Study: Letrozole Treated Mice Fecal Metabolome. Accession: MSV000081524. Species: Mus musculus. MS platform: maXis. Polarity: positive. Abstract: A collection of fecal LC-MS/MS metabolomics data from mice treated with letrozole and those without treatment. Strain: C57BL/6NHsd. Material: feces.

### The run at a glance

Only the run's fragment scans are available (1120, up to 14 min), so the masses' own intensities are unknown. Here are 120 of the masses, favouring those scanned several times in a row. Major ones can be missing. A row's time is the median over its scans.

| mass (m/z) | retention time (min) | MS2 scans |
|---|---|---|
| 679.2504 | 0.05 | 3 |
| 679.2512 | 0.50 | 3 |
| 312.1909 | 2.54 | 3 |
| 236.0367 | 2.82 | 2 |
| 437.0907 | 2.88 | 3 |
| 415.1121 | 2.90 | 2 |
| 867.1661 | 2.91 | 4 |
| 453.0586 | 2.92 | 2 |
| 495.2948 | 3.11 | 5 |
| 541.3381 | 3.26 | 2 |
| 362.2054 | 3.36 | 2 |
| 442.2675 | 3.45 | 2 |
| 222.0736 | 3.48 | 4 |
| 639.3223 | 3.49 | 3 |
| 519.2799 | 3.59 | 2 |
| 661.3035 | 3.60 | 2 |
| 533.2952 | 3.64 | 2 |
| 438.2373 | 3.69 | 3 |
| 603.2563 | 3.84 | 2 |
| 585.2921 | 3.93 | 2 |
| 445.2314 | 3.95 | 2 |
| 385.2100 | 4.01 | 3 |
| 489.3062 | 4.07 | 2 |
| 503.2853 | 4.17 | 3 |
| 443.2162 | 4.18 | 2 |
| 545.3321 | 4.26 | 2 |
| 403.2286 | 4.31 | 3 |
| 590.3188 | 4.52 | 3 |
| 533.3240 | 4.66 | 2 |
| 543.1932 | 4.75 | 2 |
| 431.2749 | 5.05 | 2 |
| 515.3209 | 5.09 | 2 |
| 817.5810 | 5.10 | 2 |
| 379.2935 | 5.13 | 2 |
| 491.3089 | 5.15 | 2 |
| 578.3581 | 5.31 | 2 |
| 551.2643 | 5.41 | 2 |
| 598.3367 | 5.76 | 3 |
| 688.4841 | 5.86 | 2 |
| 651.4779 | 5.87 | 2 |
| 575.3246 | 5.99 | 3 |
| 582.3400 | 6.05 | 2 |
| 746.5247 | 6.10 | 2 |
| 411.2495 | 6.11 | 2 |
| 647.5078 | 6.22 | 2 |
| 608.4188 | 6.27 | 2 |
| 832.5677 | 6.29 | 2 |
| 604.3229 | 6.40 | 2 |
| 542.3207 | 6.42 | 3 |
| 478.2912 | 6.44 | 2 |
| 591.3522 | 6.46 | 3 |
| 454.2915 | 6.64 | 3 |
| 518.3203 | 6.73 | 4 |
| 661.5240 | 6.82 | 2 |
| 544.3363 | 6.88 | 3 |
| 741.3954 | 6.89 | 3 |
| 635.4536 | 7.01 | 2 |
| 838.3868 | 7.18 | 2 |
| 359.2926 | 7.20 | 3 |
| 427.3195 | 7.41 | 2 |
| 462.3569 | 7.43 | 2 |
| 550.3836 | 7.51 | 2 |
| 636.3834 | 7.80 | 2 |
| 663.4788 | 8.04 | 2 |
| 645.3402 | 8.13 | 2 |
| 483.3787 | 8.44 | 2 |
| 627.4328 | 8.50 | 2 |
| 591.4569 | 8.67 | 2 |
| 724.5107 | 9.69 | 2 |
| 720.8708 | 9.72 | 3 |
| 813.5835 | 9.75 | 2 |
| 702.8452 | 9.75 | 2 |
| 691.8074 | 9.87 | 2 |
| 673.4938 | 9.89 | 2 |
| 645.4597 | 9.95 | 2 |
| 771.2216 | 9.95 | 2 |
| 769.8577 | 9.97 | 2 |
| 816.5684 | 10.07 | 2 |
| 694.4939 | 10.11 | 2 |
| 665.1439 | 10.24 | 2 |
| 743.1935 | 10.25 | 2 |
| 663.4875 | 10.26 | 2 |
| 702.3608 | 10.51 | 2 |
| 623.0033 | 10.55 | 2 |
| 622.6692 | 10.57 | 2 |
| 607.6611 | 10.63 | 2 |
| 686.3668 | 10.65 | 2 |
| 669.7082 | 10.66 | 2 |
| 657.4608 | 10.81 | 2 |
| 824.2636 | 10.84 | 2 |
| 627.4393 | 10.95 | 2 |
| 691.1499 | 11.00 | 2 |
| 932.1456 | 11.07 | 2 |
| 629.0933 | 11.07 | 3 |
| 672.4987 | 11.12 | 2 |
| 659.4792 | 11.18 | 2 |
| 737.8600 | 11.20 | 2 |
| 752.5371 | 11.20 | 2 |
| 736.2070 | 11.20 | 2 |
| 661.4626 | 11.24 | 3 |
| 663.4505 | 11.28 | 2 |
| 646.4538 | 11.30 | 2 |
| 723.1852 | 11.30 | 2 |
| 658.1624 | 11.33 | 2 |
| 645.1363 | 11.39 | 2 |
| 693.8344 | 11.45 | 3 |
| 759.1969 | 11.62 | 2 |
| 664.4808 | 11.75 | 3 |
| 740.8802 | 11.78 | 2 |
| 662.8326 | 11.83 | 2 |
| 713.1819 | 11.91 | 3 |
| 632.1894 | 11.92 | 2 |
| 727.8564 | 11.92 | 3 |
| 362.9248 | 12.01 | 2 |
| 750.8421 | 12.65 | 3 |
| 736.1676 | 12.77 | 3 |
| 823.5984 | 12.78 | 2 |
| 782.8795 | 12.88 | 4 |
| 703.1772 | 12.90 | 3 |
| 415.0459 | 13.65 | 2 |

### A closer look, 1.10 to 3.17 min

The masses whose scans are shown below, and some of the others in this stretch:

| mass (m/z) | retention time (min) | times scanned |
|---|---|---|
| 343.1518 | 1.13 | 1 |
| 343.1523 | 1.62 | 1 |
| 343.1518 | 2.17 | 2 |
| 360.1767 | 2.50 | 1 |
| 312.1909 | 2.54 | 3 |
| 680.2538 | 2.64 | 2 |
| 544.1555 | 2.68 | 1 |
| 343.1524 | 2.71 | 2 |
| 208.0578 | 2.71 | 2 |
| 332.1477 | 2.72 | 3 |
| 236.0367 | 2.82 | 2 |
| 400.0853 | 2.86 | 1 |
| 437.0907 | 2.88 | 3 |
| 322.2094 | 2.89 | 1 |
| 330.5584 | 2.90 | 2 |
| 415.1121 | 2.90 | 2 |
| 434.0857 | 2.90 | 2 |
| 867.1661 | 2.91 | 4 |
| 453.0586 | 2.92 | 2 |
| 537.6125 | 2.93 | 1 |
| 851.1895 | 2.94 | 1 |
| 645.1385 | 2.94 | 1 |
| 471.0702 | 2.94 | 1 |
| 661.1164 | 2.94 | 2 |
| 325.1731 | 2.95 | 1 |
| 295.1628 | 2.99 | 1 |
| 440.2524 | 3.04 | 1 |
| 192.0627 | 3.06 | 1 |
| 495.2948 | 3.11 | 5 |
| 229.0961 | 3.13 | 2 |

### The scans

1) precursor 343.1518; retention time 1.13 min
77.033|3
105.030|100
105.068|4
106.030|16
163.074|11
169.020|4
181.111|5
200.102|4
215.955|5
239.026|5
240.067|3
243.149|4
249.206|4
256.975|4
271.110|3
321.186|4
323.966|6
Ion formula C20H23O5+; adduct and structure open. Much of the strong signal is not assigned to this ion.

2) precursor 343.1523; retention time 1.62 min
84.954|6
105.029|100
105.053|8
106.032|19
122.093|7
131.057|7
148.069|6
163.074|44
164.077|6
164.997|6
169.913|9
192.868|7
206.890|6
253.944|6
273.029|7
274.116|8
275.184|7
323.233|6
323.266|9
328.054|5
Ion formula C20H23O5+; adduct and structure open. Much of the strong signal is not assigned to this ion.

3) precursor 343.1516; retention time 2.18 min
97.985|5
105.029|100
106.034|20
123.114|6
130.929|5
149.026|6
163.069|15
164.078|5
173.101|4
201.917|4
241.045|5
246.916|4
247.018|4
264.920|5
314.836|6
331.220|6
Ion formula C20H23O5+; adduct and structure open. Much of the strong signal is not assigned to this ion.

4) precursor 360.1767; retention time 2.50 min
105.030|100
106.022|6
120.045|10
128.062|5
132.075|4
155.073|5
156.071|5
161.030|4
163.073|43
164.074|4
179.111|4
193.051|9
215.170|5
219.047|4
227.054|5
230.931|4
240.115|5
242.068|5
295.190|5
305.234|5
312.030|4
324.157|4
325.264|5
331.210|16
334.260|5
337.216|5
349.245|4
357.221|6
Tentative composition C20H26NO5+. A better scan would help confirm this. Much of the strong signal is not assigned to this ion.

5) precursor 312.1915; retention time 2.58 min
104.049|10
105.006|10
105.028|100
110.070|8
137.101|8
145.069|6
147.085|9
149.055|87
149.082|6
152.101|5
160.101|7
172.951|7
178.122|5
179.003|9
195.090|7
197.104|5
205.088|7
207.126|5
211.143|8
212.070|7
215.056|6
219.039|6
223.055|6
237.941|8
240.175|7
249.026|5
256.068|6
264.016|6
By mass alone: 110.070 C5H8N3+, 104.049 C7H6N+.

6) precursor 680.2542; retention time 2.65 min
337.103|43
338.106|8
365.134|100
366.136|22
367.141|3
Candidate ion formulas, none certain: C32H42NO15+, score 0.32.

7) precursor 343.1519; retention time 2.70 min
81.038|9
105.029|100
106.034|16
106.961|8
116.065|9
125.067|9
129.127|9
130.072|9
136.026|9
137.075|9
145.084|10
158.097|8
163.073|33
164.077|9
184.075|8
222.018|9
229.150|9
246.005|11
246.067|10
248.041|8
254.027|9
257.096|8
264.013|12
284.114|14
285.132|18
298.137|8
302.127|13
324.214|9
Ion formula C20H23O5+; adduct and structure open. A better scan would help confirm this. Much of the strong signal is not assigned to this ion.

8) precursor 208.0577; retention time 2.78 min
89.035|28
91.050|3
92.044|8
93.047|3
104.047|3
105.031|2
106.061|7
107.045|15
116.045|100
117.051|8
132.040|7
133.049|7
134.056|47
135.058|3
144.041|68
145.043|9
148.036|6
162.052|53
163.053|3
Tentative composition C8H11NNaO4+. This ion alone may not settle the call.
Peaks:
148.036 = C6H7NNaO2+ loss of C2H4O2
144.041 = C7H7NNaO+ loss of CH2O2 + H2O
134.056 = C6H9NNaO+ loss of C2H2O3
132.040 = C6H7NNaO+ loss of C2H4O3
116.045 = C6H7NNa+ loss of C2H4O4
107.045 = C5H8NaO+
106.061 = C5H9NNa+

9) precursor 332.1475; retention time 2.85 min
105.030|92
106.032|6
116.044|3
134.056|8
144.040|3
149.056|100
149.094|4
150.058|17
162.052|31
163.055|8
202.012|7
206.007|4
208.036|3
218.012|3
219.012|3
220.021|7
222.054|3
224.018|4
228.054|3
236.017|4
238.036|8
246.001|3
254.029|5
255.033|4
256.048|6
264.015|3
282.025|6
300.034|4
Tentative composition C18H22NO5+. This ion alone may not settle the call. Much of the strong signal is not assigned to this ion.

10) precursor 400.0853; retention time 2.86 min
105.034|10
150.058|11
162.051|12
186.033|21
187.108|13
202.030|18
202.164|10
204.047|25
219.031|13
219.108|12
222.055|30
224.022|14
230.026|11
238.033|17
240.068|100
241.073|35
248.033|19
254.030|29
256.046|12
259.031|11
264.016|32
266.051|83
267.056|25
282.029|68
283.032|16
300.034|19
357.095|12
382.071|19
Mass differences fit H2O to 382.071, C6H10O5 to 238.033.

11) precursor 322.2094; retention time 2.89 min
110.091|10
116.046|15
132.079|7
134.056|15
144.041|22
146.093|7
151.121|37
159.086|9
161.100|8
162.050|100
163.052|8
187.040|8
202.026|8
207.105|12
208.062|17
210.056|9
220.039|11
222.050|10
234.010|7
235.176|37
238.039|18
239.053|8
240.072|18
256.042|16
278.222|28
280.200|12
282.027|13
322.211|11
By mass alone: 151.121 C9H15N2+, 132.079 C9H10N+.

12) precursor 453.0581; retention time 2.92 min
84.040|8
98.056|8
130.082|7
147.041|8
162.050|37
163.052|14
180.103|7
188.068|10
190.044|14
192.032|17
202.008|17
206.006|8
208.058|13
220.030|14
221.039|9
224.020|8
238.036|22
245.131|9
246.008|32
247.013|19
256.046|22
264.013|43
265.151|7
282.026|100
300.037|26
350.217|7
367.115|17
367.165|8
Candidate ion formulas, none certain: C18H17N2O10S+, score 0.33.

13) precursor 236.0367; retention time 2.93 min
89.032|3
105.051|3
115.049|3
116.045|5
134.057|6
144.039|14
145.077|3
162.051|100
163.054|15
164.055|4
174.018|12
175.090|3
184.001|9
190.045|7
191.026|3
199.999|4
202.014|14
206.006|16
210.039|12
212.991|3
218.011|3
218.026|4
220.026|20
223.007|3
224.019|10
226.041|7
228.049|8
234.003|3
Tentative composition C11H10NO3S+. A better scan would help confirm this. Much of the strong signal is not assigned to this ion.

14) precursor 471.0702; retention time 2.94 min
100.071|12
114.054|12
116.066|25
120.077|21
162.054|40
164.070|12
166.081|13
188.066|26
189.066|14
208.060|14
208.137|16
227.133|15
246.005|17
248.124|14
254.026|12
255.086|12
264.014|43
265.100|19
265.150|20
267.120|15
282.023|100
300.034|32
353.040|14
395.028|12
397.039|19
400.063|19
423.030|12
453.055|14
Mass differences fit H2O to 453.055. By mass alone: 114.054 C5H8NO2+.

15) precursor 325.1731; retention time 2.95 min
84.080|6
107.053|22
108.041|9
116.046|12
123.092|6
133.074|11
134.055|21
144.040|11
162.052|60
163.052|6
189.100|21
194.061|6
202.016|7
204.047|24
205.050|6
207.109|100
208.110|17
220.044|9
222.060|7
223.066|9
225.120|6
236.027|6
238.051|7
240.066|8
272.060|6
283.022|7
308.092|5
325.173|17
By mass alone: 133.074 C8H9N2+, 84.080 C5H10N+.

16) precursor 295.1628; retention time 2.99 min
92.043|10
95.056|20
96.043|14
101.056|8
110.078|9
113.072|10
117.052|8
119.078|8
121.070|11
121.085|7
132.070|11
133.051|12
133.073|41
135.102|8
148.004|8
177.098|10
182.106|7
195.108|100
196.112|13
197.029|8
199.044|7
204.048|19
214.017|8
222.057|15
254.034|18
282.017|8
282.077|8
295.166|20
By mass alone: 121.085 C5H13O3+, 117.052 C5H9O3+.

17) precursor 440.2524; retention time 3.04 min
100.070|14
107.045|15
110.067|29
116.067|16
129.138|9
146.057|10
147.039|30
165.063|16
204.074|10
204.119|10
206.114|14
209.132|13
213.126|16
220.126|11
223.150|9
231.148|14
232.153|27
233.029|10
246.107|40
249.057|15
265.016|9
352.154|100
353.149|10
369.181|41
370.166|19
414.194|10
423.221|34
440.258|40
Mass differences fit NH3 to 423.221.

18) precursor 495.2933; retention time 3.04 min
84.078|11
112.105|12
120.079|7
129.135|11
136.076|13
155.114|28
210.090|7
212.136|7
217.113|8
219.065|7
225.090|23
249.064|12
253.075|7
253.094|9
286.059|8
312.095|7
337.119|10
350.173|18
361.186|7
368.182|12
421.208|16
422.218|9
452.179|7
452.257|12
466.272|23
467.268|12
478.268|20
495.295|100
Tentative composition C28H39N4O4+. A better scan would help confirm this.

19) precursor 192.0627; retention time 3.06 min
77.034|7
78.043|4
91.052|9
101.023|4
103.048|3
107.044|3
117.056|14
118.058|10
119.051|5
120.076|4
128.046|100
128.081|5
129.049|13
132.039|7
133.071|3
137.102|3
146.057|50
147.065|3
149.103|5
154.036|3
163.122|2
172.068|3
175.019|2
Mass differences fit CH2O2 to 146.057, CH2O2 + H2O to 128.046. Candidate ion formulas, none certain: C8H11NNaO3+, score 0.11.

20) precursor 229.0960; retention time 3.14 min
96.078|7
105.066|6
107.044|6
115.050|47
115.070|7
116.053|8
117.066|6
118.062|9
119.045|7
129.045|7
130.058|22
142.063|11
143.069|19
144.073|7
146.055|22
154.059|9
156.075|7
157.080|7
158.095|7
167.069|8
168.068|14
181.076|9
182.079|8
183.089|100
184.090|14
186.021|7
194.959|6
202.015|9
Ion formula C13H13N2O2+; adduct and structure open. A better scan would help confirm this.

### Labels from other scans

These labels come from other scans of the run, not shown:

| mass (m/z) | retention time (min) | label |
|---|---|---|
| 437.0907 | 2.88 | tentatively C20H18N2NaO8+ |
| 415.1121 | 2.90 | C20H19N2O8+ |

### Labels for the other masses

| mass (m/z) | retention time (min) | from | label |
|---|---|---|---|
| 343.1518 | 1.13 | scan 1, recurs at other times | probably C20H23O5+ (the spectrum may be mixed) (perhaps background, or a peak's tail) |
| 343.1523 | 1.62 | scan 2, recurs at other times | probably C20H23O5+ (the spectrum may be mixed) (perhaps background, or a peak's tail) |
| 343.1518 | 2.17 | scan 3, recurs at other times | probably C20H23O5+ (the spectrum may be mixed) (perhaps background, or a peak's tail) |
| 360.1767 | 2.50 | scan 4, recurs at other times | tentatively C20H26NO5+ (the spectrum may be mixed) (perhaps background, or a peak's tail) |
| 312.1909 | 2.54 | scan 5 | unknown |
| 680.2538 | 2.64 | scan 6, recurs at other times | unknown (perhaps background, or a peak's tail) |
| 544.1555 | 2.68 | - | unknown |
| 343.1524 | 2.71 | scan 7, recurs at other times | probably C20H23O5+ (the spectrum may be mixed) (perhaps background, or a peak's tail) |
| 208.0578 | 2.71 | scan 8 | tentatively C8H11NNaO4+ |
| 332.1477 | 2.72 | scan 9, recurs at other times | tentatively C18H22NO5+ (the spectrum may be mixed) (perhaps background, or a peak's tail) |
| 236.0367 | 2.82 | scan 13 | tentatively C11H10NO3S+ (the spectrum may be mixed) |
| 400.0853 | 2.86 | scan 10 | unknown |
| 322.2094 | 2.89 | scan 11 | unknown |
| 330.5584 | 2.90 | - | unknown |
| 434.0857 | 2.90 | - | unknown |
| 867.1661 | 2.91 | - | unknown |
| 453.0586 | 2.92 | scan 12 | unknown |
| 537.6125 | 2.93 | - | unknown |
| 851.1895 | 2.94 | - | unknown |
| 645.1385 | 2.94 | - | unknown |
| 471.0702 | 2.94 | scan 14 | unknown |
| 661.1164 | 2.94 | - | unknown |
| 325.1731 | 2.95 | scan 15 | unknown |
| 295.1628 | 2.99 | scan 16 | unknown |
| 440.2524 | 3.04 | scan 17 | unknown |
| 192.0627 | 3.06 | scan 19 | unknown |
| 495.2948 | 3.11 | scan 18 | tentatively C28H39N4O4+ |
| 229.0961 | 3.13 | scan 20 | probably C13H13N2O2+ |